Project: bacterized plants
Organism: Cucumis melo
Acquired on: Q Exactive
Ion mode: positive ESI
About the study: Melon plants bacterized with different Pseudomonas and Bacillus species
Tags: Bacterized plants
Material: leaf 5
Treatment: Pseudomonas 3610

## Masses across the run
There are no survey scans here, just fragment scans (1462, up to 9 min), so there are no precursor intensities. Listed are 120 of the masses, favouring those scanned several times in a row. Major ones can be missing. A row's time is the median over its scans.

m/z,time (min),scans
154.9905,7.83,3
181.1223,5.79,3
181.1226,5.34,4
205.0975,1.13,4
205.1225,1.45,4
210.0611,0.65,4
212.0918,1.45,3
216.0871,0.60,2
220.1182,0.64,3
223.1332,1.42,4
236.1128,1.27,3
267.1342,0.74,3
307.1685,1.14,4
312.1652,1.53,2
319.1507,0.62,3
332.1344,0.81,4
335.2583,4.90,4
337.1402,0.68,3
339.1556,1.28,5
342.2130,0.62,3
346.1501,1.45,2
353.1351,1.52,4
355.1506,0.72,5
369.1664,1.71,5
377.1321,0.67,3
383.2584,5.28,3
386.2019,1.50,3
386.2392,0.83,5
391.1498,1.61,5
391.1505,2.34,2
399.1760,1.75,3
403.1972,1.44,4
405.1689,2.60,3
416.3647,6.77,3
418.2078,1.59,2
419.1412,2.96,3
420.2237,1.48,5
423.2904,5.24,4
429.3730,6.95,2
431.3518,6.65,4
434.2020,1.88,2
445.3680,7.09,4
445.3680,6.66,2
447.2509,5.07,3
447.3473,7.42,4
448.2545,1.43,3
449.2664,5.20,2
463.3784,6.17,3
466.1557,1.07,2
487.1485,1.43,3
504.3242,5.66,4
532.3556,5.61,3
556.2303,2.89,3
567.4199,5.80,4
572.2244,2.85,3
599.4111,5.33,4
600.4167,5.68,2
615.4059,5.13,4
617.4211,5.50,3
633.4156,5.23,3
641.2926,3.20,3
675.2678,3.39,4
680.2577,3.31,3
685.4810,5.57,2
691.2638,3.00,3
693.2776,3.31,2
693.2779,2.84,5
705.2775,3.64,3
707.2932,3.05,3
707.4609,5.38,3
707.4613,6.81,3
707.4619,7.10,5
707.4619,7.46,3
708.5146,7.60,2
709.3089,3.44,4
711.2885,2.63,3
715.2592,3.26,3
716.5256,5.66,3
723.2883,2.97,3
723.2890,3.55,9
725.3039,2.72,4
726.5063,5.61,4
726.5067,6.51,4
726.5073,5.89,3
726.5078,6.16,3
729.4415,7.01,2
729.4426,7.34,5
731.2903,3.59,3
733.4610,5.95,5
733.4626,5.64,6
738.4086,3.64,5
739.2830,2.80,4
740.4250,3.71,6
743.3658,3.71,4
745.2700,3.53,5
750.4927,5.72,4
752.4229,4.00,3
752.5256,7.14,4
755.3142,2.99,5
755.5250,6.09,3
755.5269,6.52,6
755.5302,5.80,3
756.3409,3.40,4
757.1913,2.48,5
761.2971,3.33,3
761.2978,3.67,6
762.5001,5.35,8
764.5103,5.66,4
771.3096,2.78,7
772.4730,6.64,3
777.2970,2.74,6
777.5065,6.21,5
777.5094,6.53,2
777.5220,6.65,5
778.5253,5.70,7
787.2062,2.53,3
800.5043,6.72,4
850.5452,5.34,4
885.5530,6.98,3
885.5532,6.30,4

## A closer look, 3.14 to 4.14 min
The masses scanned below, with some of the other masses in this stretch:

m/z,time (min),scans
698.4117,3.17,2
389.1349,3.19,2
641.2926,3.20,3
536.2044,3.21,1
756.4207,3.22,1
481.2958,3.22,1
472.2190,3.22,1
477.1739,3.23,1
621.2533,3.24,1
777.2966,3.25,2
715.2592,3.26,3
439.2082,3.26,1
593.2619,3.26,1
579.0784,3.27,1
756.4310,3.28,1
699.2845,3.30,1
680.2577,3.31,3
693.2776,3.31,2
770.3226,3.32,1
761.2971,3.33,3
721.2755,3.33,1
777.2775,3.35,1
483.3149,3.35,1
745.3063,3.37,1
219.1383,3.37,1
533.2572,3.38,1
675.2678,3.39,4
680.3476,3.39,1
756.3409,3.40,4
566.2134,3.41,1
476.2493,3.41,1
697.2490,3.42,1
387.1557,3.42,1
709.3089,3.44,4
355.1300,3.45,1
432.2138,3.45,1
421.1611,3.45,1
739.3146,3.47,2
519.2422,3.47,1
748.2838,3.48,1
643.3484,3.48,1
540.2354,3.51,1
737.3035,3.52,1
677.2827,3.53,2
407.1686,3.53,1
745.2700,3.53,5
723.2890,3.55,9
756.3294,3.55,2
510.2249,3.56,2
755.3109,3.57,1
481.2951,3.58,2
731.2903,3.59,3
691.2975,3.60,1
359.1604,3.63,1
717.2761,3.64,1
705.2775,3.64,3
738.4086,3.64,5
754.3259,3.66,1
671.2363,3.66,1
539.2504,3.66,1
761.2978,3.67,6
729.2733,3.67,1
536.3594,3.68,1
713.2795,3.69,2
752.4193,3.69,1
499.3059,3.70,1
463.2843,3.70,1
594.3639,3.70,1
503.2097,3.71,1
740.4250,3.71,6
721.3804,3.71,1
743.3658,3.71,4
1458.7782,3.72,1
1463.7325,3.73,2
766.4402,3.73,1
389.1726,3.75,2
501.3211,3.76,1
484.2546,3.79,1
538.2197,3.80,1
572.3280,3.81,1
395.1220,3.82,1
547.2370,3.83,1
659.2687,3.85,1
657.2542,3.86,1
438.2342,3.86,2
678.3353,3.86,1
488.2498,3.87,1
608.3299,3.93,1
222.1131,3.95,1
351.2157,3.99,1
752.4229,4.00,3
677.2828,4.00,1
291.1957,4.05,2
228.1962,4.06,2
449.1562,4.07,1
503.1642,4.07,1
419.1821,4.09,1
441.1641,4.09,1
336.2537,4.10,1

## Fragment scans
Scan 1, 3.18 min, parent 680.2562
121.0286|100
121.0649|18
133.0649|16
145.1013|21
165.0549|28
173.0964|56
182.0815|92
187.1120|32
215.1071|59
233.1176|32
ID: Formula candidates: C32H42NO15+ 0.76. If right, neutral C32H38O15, [M+NH4]+. If C32H42NO15+: assigned ions: 233.1176 C14H17O3+, 215.1071 C14H15O2+, 187.1120 C13H15O+, 182.0815 C9H12NO3+, 173.0964 C12H13O+, 165.0549 C9H9O3+, 145.1013 C11H13+, 133.0649 C9H9O+, 121.0649 C8H9O+, 121.0286 C7H5O2+.

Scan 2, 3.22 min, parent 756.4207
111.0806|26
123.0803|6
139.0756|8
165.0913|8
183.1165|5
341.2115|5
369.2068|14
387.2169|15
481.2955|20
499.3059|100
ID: Likely formula C38H58O14 ([M+NH4]+, ion C38H62NO14+). Likely class: Steroids and steroid derivatives.
Candidates for C38H58O14 [M+NH4]+, with the chance of each:
CC(=O)OC(C)(C)C=CC(=O)C(C)(O)C1C(O)CC2(C)C3C(O)C=C4C(CC(OC5OC(CO)C(O)C(O)C5O)C(O)C4(C)C)C3(C)C(=O)CC12C (in silico), p=0.10
other, p=0.90
Assigned peaks:
499.3059 = C30H43O6+
387.2169 = C23H31O5+
369.2068 = C23H29O4+
341.2115 = C22H29O3+
183.1165 = C14H15+
165.0913 = C10H13O2+
139.0756 = C8H11O2+
123.0803 = C8H11O+
111.0806 = C7H11O+

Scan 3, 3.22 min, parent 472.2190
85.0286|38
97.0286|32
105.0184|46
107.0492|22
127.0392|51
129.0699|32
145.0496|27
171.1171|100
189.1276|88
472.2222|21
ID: Ion formula probably C22H34NO10+.
Assigned peaks:
472.2222 = C22H34NO10+ precursor
189.1276 = C13H17O+
171.1171 = C13H15+
145.0496 = C6H9O4+
129.0699 = C10H9+
127.0392 = C6H7O3+
107.0492 = C7H7O+
105.0184 = C3H5O4+
97.0286 = C5H5O2+
85.0286 = C4H5O2+

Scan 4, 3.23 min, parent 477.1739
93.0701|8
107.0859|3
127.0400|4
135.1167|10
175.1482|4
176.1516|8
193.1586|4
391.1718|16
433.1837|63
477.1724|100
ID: Ion formula probably C22H30NaO10+.
Assigned peaks:
477.1724 = C22H30NaO10+ precursor
433.1837 = C21H30NaO8+ loss of CO2
193.1586 = C13H21O+
175.1482 = C13H19+
135.1167 = C10H15+
127.0400 = C6H7O3+
107.0859 = C8H11+
93.0701 = C7H9+

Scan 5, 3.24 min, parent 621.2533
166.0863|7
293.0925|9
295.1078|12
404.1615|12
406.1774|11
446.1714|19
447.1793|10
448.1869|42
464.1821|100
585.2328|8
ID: Fragments with one fitting formula: 166.0863 C9H12NO2+.

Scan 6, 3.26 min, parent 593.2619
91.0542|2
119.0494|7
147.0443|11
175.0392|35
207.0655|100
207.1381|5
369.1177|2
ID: Ion formula probably C30H41O12+.
Assigned peaks:
207.1381 = C13H19O2+
207.0655 = C11H11O4+
175.0392 = C10H7O3+
147.0443 = C9H7O2+
119.0494 = C8H7O+

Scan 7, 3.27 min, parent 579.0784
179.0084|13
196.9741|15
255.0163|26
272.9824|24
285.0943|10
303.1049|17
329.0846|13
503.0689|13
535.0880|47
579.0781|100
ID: Precursor loses CO2 to 535.0880.

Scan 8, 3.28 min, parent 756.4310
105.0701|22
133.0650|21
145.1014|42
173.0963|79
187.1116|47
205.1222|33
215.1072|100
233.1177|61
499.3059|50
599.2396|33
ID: Fragments with one fitting formula: 145.1014 C11H13+, 105.0701 C8H9+.

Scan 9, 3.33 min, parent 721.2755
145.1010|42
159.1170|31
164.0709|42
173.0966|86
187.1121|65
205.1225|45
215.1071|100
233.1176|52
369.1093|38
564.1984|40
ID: Fragments with one fitting formula: 159.1170 C12H15+, 145.1010 C11H13+.

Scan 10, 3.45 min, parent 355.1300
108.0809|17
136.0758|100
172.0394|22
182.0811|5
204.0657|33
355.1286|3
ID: Ion formula probably C19H19N2O5+. May be an in-source fragment.
Assigned peaks:
355.1286 = C19H19N2O5+ precursor
204.0657 = C11H10NO3+
182.0811 = C9H12NO3+
172.0394 = C10H6NO2+
136.0758 = C8H10NO+
108.0809 = C7H10N+

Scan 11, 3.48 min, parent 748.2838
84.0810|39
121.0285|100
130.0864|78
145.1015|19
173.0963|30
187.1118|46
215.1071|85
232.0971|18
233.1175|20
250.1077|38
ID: Formula candidates: C36H46NO16+ 0.16. Fragments with one fitting formula: 145.1015 C11H13+, 130.0864 C6H12NO2+, 84.0810 C5H10N+.

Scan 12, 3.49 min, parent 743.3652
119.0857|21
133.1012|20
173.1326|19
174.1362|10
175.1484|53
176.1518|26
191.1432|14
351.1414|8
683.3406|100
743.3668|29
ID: Ion formula probably C38H56NaO13+. This scan alone may not settle the call.
Candidates for C38H56O13 [M+Na]+, with the chance of each:
Cucurbitacin B 2-O-beta-D-glucoside, CC(=O)OC(C)(C)C=CC(=O)C(C)(O)C1C(O)CC2(C)C3CC=C4C(CC(OC5OC(CO)C(O)C(O)C5O)C(=O)C4(C)C)C3(C)C(=O)CC12C, p=0.27
CC(=O)OC(C)(C)C=CC(=O)C(C)(O)C1C(OC2OC(CO)C(O)C(O)C2O)CC2(C)C3CC=C4C(CC(O)C(=O)C4(C)C)C3(C)C(=O)CC12C, p=0.06
other, p=0.67
Assigned peaks:
743.3668 = C38H56NaO13+ precursor
683.3406 = C36H52NaO11+ loss of C2H4O2
351.1414 = C16H24NaO7+
191.1432 = C13H19O+
175.1484 = C13H19+
173.1326 = C13H17+
133.1012 = C10H13+
119.0857 = C9H11+

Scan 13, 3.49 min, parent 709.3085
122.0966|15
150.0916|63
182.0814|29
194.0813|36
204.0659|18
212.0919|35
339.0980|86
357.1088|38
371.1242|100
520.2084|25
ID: Formula candidates: C36H45N4O11+ 0.15. Fragments with one fitting formula: 150.0916 C9H12NO+, 122.0966 C8H12N+.

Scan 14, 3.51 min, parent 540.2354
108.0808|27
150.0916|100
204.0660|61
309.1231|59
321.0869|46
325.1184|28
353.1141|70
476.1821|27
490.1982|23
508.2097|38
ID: Ion formula probably C28H34N3O8+. Another ion of the same compound would help confirm this.
Assigned peaks:
508.2097 = C27H30N3O7+ loss of CH4O
490.1982 = C27H28N3O6+
476.1821 = C26H26N3O6+
353.1141 = C19H17N2O5+
325.1184 = C18H17N2O4+
321.0869 = C18H13N2O4+
309.1231 = C18H17N2O3+
204.0660 = C11H10NO3+
150.0916 = C9H12NO+
108.0808 = C7H10N+

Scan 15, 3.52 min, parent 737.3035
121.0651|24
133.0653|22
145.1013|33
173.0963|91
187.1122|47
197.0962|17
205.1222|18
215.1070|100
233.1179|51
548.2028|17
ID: Formula candidates: C37H45N4O12+ 0.09. Fragments with one fitting formula: 145.1013 C11H13+, 121.0651 C8H9O+.

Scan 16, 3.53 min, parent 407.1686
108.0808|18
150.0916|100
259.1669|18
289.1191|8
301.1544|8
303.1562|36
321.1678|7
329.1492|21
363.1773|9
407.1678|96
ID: Ion formula C19H28NaO8+; adduct and structure open. This scan alone may not settle the call.

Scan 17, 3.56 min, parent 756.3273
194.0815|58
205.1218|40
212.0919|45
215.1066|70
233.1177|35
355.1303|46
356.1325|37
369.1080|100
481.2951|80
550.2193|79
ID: No annotation.

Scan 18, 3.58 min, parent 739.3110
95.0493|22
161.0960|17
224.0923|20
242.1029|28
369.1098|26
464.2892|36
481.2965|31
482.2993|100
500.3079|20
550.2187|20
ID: Fragments with one fitting formula: 95.0493 C6H7O+.

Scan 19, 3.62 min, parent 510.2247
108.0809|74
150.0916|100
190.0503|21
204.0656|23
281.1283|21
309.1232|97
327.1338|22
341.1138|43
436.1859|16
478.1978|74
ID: Ion formula probably C27H32N3O7+.
Assigned peaks:
478.1978 = C26H28N3O6+ loss of CH4O
436.1859 = C24H26N3O5+ loss of C3H6O2
341.1138 = C18H17N2O5+
327.1338 = C18H19N2O4+
309.1232 = C18H17N2O3+
281.1283 = C17H17N2O2+
204.0656 = C11H10NO3+
190.0503 = C10H8NO3+
150.0916 = C9H12NO+
108.0809 = C7H10N+

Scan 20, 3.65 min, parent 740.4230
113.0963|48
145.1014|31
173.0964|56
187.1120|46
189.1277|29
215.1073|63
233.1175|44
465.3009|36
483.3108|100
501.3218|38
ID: [M+NH4]+ of C38H58O13; probably Arvenin II, CC(=O)OC(C)(C)CCC(=O)C(C)(O)C1C(O)CC2(C)C3CC=C4C(CC(OC5OC(CO)C(O)C(O)C5O)C(=O)C4(C)C)C3(C)C(=O)CC12C or a near isomer. Likely class: Steroids and steroid derivatives.
Assigned peaks:
501.3218 = C30H45O6+
483.3108 = C30H43O5+
233.1175 = C14H17O3+
215.1073 = C14H15O2+
189.1277 = C13H17O+
187.1120 = C13H15O+
173.0964 = C12H13O+
145.1014 = C11H13+
113.0963 = C7H13O+

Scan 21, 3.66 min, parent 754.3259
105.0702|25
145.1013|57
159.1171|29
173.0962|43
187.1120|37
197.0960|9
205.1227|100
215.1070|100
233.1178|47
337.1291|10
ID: Fragments with one fitting formula: 159.1171 C12H15+, 145.1013 C11H13+, 105.0702 C8H9+.

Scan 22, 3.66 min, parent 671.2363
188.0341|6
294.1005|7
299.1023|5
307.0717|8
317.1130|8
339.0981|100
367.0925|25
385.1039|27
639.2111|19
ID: Ion formula probably C35H35N4O10+.
Assigned peaks:
639.2111 = C34H31N4O9+ loss of CH4O
385.1039 = C19H17N2O7+
367.0925 = C19H15N2O6+
339.0981 = C18H15N2O5+
317.1130 = C16H17N2O5+
307.0717 = C17H11N2O4+
299.1023 = C16H15N2O4+
188.0341 = C10H6NO3+

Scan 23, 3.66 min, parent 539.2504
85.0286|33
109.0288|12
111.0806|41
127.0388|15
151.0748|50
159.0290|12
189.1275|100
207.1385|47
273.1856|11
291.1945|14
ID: Fragments with one fitting formula: 159.0290 C6H7O5+, 127.0388 C6H7O3+, 111.0806 C7H11O+, 109.0288 C6H5O2+, 85.0286 C4H5O2+.

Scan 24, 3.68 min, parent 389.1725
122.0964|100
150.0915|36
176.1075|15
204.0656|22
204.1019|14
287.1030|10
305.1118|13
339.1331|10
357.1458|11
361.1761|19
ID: Precursor loses CH4O to 357.1458. Fragments with one fitting formula: 150.0915 C9H12NO+, 122.0964 C8H12N+.

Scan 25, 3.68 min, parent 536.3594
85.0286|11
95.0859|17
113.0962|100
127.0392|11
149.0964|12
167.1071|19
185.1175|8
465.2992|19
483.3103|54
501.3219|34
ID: [M+NH4]+ of C30H46O7; best candidate, uncertain: Cucurbitacin R, CC(C)(O)CCC(=O)C(C)(O)C1C(O)CC2(C)C3CC=C4C(CC(O)C(=O)C4(C)C)C3(C)C(=O)CC12C. Likely class: Steroids and steroid derivatives.
Candidates for C30H46O7 [M+NH4]+, with the chance of each:
Cucurbitacin R, CC(C)(O)CCC(=O)C(C)(O)C1C(O)CC2(C)C3CC=C4C(CC(O)C(=O)C4(C)C)C3(C)C(=O)CC12C, p=0.54
other, p=0.46
Assigned peaks:
501.3219 = C30H45O6+ loss of H2O + NH3
483.3103 = C30H43O5+ loss of 2 H2O + NH3
465.2992 = C30H41O4+
185.1175 = C10H17O3+
167.1071 = C10H15O2+
149.0964 = C10H13O+
127.0392 = C6H7O3+
113.0962 = C7H13O+
95.0859 = C7H11+
85.0286 = C4H5O2+

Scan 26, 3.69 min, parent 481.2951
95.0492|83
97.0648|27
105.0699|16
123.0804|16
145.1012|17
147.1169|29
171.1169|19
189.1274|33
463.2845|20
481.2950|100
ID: Ion formula C30H41O5+; adduct and structure open. Likely class: Steroids and steroid derivatives.
Assigned peaks:
481.2950 = C30H41O5+ precursor
463.2845 = C30H39O4+ loss of H2O
189.1274 = C13H17O+
171.1169 = C13H15+
147.1169 = C11H15+
145.1012 = C11H13+
123.0804 = C8H11O+
105.0699 = C8H9+
97.0648 = C6H9O+
95.0492 = C6H7O+

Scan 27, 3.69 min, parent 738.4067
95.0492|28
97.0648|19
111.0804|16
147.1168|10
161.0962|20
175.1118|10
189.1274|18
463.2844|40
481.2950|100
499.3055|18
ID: Neutral formula C38H56O13 ([M+NH4]+); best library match Cucurbitacin B 2-O-beta-D-glucoside, SMILES C1(OC2OC(CO)C(O)C(O)C2O)CC2C(=CCC3C2(C)C(=O)CC2(C)C(C(C)(O)C(=O)C=CC(C)(C)OC(C)=O)C(O)CC32C)C(C)(C)C1=O. No standard was run, so an isomer is possible.
Assigned peaks:
481.2950 = C30H41O5+
189.1274 = C13H17O+
175.1118 = C12H15O+
161.0962 = C11H13O+
147.1168 = C11H15+
111.0804 = C7H11O+
97.0648 = C6H9O+
95.0492 = C6H7O+

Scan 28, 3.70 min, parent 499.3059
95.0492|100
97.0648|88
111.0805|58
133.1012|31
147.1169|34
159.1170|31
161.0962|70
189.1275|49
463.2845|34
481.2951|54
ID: Ion formula C30H43O6+; adduct and structure open. Likely class: Steroids and steroid derivatives.
Assigned peaks:
481.2951 = C30H41O5+ loss of H2O
463.2845 = C30H39O4+ loss of 2 H2O
189.1275 = C13H17O+
161.0962 = C11H13O+
159.1170 = C12H15+
147.1169 = C11H15+
133.1012 = C10H13+
111.0805 = C7H11O+
97.0648 = C6H9O+
95.0492 = C6H7O+

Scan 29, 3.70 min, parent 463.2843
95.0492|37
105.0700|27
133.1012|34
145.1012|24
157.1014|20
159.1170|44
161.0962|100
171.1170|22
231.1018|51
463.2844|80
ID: Ion formula C30H39O4+; adduct and structure open.
Assigned peaks:
463.2844 = C30H39O4+ precursor
231.1018 = C14H15O3+
171.1170 = C13H15+
161.0962 = C11H13O+
159.1170 = C12H15+
157.1014 = C12H13+
145.1012 = C11H13+
133.1012 = C10H13+
105.0700 = C8H9+
95.0492 = C6H7O+

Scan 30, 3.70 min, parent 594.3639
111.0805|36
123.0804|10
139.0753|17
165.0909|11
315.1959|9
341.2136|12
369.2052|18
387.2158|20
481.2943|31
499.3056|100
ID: [M+NH4]+ of C32H48O9; a weak lead is CC(=O)OC(C)(C)C=CC(=O)C(C)(O)C1C(O)CC2(C)C3C(O)C=C4C(CC(O)C(O)C4(C)C)C3(C)C(=O)CC12C or something close to it.
Candidates for C32H48O9 [M+NH4]+, with the chance of each:
CC(=O)OC(C)(C)C=CC(=O)C(C)(O)C1C(O)CC2(C)C3C(O)C=C4C(CC(O)C(O)C4(C)C)C3(C)C(=O)CC12C, p=0.34
CC(=O)OC1C(C(C)(O)C(=O)C=CC(C)(C)O)C2(C)CC(=O)C3(C)C4CC(O)C(O)C(C)(C)C4=CCC3C2(C)C1O, p=0.05
CC(=O)OC(C)(C)C=CC(=O)C(C)(O)C1C(O)CC2(C)C3CC=C(C(C)C)C(CC(=O)CO)C3(CO)C(=O)CC12C, p=0.04
CC(=O)OC1C(O)C(C(C)(O)C(=O)C=CC(C)(C)O)C2(C)CC(=O)C3(C)C4CC(O)C(O)C(C)(C)C4=CCC3C12C, p=0.04
other, p=0.53
Assigned peaks:
499.3056 = C30H43O6+
481.2943 = C30H41O5+
315.1959 = C20H27O3+
165.0909 = C10H13O2+
139.0753 = C8H11O2+
123.0804 = C8H11O+
111.0805 = C7H11O+

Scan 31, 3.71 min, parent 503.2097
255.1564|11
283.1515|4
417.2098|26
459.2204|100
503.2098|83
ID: Likely formula C21H36O12 ([M+Na]+, ion C21H36NaO12+).
Assigned peaks:
503.2098 = C21H36NaO12+ precursor
459.2204 = C20H36NaO10+ loss of CO2
417.2098 = C18H34NaO9+ loss of C3H2O3
255.1564 = C12H24NaO4+

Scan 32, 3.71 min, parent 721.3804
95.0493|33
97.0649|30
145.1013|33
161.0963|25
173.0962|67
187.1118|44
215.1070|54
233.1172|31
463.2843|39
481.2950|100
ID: Elutes with scan 27, and the two masses fit one molecule, C38H56O13, as [M+NH4]+ there and [M+H]+ here. Tentative: Cucurbitacin B 2-O-beta-D-glucoside (C38H56O13, [M+H]+), CC(=O)OC(C)(C)C=CC(=O)C(C)(O)C1C(O)CC2(C)C3CC=C4C(CC(OC5OC(CO)C(O)C(O)C5O)C(=O)C4(C)C)C3(C)C(=O)CC12C, or a close isomer.
Assigned peaks:
481.2950 = C30H41O5+
463.2843 = C30H39O4+
187.1118 = C13H15O+
173.0962 = C12H13O+
161.0963 = C11H13O+
145.1013 = C11H13+
97.0649 = C6H9O+
95.0493 = C6H7O+

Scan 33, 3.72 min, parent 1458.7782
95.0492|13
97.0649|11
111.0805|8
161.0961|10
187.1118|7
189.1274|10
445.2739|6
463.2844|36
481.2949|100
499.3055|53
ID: Comes out with scan 27, and together they fit one molecule, C38H56O13, as [M+NH4]+ there and [2M+NH4]+ here. [2M+NH4]+ of C38H56O13; a weak lead is Cucurbitacin B 2-O-beta-D-glucoside, CC(=O)OC(C)(C)C=CC(=O)C(C)(O)C1C(O)CC2(C)C3CC=C4C(CC(OC5OC(CO)C(O)C(O)C5O)C(=O)C4(C)C)C3(C)C(=O)CC12C or something close to it. Likely class: Steroids and steroid derivatives. Another ion of the same compound would help confirm this.
Assigned peaks:
499.3055 = C30H43O6+
481.2949 = C30H41O5+
463.2844 = C30H39O4+
445.2739 = C30H37O3+
189.1274 = C13H17O+
187.1118 = C13H15O+
161.0961 = C11H13O+
111.0805 = C7H11O+
97.0649 = C6H9O+
95.0492 = C6H7O+

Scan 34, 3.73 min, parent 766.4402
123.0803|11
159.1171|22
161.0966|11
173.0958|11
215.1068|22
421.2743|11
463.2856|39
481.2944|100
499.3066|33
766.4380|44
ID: Likely formula C40H60O13 ([M+NH4]+, ion C40H64NO13+).
Assigned peaks:
766.4380 = C40H64NO13+ precursor
499.3066 = C30H43O6+
481.2944 = C30H41O5+
421.2743 = C28H37O3+
215.1068 = C14H15O2+
173.0958 = C12H13O+
161.0966 = C11H13O+
159.1171 = C12H15+
123.0803 = C8H11O+

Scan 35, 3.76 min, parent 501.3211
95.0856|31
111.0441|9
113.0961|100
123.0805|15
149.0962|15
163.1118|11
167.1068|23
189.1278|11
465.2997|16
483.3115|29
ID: Appears at about the same time as scan 25, and the two masses fit one molecule, C30H46O7, as [M+NH4]+ there and [M+H-H2O]+ here. That would make the ion C30H45O6+.
Assigned peaks:
483.3115 = C30H43O5+ loss of H2O
465.2997 = C30H41O4+ loss of 2 H2O
189.1278 = C13H17O+
167.1068 = C10H15O2+
163.1118 = C11H15O+
149.0962 = C10H13O+
123.0805 = C8H11O+
113.0961 = C7H13O+
111.0441 = C6H7O2+
95.0856 = C7H11+

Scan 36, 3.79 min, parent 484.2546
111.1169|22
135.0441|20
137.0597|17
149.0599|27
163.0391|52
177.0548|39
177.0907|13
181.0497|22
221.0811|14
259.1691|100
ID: Likely formula C24H34O9 ([M+NH4]+, ion C24H38NO9+).
Assigned peaks:
259.1691 = C17H23O2+
221.0811 = C12H13O4+
181.0497 = C9H9O4+
177.0907 = C11H13O2+
177.0548 = C10H9O3+
163.0391 = C9H7O3+
149.0599 = C9H9O2+
137.0597 = C8H9O2+
135.0441 = C8H7O2+
111.1169 = C8H15+

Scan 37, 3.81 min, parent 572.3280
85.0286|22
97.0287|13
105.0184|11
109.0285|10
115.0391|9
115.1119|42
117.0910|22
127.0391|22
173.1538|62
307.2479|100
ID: Likely formula C25H46O13 ([M+NH4]+, ion C25H50NO13+).
Assigned peaks:
307.2479 = C16H35O5+
173.1538 = C10H21O2+
127.0391 = C6H7O3+
117.0910 = C6H13O2+
115.1119 = C7H15O+
115.0391 = C5H7O3+
109.0285 = C6H5O2+
105.0184 = C3H5O4+
97.0287 = C5H5O2+
85.0286 = C4H5O2+

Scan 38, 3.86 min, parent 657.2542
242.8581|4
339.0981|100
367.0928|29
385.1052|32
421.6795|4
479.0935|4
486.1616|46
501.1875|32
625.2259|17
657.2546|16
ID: Ion formula probably C35H37N4O9+. Likely class: Tetrapyrroles and derivatives.
Assigned peaks:
657.2546 = C35H37N4O9+ precursor
501.1875 = C25H29N2O9+
385.1052 = C22H15N3O4+•
367.0928 = C19H15N2O6+
339.0981 = C18H15N2O5+

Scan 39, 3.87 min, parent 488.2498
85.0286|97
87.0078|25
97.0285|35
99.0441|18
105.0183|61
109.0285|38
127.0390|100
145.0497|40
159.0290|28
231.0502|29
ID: Likely formula C23H34O10 ([M+NH4]+, ion C23H38NO10+).
Candidates for C23H34O10 [M+NH4]+, with the chance of each:
CC(C)(C)c1cc(OC2OC(COC(=O)CC(=O)O)C(O)C(O)C2O)cc(C(C)(C)C)c1O (in silico), p=0.10
other, p=0.90
Assigned peaks:
231.0502 = C9H11O7+
159.0290 = C6H7O5+
145.0497 = C6H9O4+
127.0390 = C6H7O3+
109.0285 = C6H5O2+
105.0183 = C3H5O4+
99.0441 = C5H7O2+
97.0285 = C5H5O2+
87.0078 = C3H3O3+
85.0286 = C4H5O2+

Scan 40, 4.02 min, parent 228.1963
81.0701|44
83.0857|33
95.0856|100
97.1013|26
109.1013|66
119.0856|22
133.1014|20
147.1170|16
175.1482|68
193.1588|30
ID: Ion formula C13H26NO2+; adduct and structure open. Likely class: Fatty Acyls.
Assigned peaks:
193.1588 = C13H21O+ loss of H2O + NH3
175.1482 = C13H19+ loss of 2 H2O + NH3
147.1170 = C11H15+
133.1014 = C10H13+
119.0856 = C9H11+
109.1013 = C8H13+
97.1013 = C7H13+
95.0856 = C7H11+
83.0857 = C6H11+
81.0701 = C6H9+

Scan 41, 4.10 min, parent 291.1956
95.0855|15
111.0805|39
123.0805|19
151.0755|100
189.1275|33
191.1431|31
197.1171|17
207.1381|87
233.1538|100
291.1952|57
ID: Ion formula C18H27O3+; adduct and structure open.
Assigned peaks:
291.1952 = C18H27O3+ precursor
233.1538 = C15H21O2+ loss of C3H6O
207.1381 = C13H19O2+ loss of C5H8O
197.1171 = C11H17O3+ loss of C7H10
191.1431 = C13H19O+
189.1275 = C13H17O+
151.0755 = C9H11O2+
123.0805 = C8H11O+
111.0805 = C7H11O+
95.0855 = C7H11+

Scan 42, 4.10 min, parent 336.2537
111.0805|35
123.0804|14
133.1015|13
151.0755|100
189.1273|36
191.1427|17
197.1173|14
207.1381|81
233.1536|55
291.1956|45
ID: Ion formula C20H34NO3+; adduct and structure open.
Assigned peaks:
291.1956 = C18H27O3+ loss of C2H7N
233.1536 = C15H21O2+
207.1381 = C13H19O2+
197.1173 = C11H17O3+
191.1427 = C13H19O+
189.1273 = C13H17O+
151.0755 = C9H11O2+
133.1015 = C10H13+
123.0804 = C8H11O+
111.0805 = C7H11O+

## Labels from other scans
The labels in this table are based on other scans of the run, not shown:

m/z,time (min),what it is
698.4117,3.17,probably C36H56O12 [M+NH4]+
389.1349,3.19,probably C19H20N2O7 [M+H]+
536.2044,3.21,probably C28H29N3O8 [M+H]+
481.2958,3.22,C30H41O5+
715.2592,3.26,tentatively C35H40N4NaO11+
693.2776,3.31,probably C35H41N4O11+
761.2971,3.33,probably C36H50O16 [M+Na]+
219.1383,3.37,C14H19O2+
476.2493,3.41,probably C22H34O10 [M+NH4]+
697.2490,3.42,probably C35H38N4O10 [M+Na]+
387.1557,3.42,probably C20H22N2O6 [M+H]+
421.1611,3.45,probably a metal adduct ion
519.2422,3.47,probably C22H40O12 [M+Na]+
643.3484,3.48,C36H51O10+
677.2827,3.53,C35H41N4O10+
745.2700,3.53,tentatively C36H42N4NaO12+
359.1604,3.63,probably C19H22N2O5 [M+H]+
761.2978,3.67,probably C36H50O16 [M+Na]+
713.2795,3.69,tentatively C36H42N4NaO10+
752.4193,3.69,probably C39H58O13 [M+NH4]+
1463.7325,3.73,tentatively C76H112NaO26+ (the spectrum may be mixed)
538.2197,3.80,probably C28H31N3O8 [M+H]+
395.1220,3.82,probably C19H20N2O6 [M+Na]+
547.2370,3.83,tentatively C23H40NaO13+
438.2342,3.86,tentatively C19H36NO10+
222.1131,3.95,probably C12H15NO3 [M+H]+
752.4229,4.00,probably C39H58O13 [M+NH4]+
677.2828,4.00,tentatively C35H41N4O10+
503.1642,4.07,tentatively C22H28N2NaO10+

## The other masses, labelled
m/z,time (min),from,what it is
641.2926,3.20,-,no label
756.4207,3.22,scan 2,probably C38H58O14 [M+NH4]+
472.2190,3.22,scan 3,tentatively C22H34NO10+
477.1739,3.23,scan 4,tentatively C22H30NaO10+
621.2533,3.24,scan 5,no label
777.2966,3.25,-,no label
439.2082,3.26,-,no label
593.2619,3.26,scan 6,tentatively C30H41O12+
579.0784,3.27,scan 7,no label
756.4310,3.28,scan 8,no label
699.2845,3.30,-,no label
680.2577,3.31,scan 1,no label
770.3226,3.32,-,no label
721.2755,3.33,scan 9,no label
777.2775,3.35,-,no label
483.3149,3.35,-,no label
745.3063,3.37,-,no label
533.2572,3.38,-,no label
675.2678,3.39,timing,probably [M+H]+ of the molecule that gives 697.2490 (C35H38N4O10)
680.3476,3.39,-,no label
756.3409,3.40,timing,probably [M+NH4]+ of the molecule that gives 761.2971 (C36H50O16)
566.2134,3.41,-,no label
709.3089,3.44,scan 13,no label
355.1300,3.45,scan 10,tentatively C19H19N2O5+
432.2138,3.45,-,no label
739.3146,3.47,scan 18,no label
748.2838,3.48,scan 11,no label
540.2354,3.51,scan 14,tentatively C28H34N3O8+
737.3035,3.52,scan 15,no label
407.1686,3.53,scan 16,probably C19H28NaO8+
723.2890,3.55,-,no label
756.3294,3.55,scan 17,no label
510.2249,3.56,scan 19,tentatively C27H32N3O7+
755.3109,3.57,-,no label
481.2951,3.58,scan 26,C30H41O5+
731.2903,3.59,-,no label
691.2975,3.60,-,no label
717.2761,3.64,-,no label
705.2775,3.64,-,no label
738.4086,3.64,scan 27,"putatively Cucurbitacin B 2-O-beta-D-glucoside or an isomer, C38H56O13 [M+NH4]+"
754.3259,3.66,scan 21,no label
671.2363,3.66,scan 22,tentatively C35H35N4O10+
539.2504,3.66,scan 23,no label
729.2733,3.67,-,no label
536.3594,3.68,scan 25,"tentatively Cucurbitacin R, C30H46O7 [M+NH4]+"
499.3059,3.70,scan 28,C30H43O6+
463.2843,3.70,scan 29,C30H39O4+
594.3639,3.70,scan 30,"tentatively CC(=O)OC(C)(C)C=CC(=O)C(C)(O)C1C(O)CC2(C)C3C(O)C=C4C(CC(O)C(O)C4(C)C)C3(C)C(=O)CC12C or an isomer, C32H48O9 [M+NH4]+"
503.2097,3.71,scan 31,probably C21H36O12 [M+Na]+
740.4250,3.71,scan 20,"likely Arvenin II or an isomer, C38H58O13 [M+NH4]+"
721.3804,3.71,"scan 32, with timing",probably [M+H]+ of the molecule that gives 738.4086 (putatively Cucurbitacin B 2-O-beta-D-glucoside or an isomer)
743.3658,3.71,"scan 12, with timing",probably [M+Na]+ of the molecule that gives 738.4086 (putatively Cucurbitacin B 2-O-beta-D-glucoside or an isomer)
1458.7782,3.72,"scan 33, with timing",probably [2M+NH4]+ of the molecule that gives 738.4086 (putatively Cucurbitacin B 2-O-beta-D-glucoside or an isomer)
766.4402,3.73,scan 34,probably C40H60O13 [M+NH4]+
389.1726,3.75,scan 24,no label
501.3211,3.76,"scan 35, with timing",probably [M+H-H2O]+ of the molecule that gives 536.3594 (tentatively Cucurbitacin R)
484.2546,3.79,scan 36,probably C24H34O9 [M+NH4]+
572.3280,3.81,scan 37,probably C25H46O13 [M+NH4]+
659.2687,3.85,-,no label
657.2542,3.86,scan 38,tentatively C35H37N4O9+
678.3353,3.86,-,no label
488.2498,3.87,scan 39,probably C23H34O10 [M+NH4]+
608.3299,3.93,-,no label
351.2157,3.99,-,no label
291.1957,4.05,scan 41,C18H27O3+
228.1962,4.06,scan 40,C13H26NO2+
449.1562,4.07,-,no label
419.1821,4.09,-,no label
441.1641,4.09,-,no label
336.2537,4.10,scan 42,C20H34NO3+

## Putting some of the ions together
- At 3.33 min, 2 masses probably come from one molecule, C36H50O16: 761.2971 [M+Na]+ and 756.3409 [M+NH4]+.
- At 3.42 min, 2 masses probably come from one molecule, C35H38N4O10: 697.2490 [M+Na]+ and 675.2678 [M+H]+.
- At 3.64 min, 4 masses probably come from one molecule, putatively Cucurbitacin B 2-O-beta-D-glucoside or an isomer (C38H56O13): 738.4086 [M+NH4]+, 721.3804 [M+H]+, 743.3658 [M+Na]+ and 1458.7782 [2M+NH4]+.
- At 3.68 min, 2 masses probably come from one molecule, tentatively Cucurbitacin R (C30H46O7): 536.3594 [M+NH4]+ and 501.3211 [M+H-H2O]+.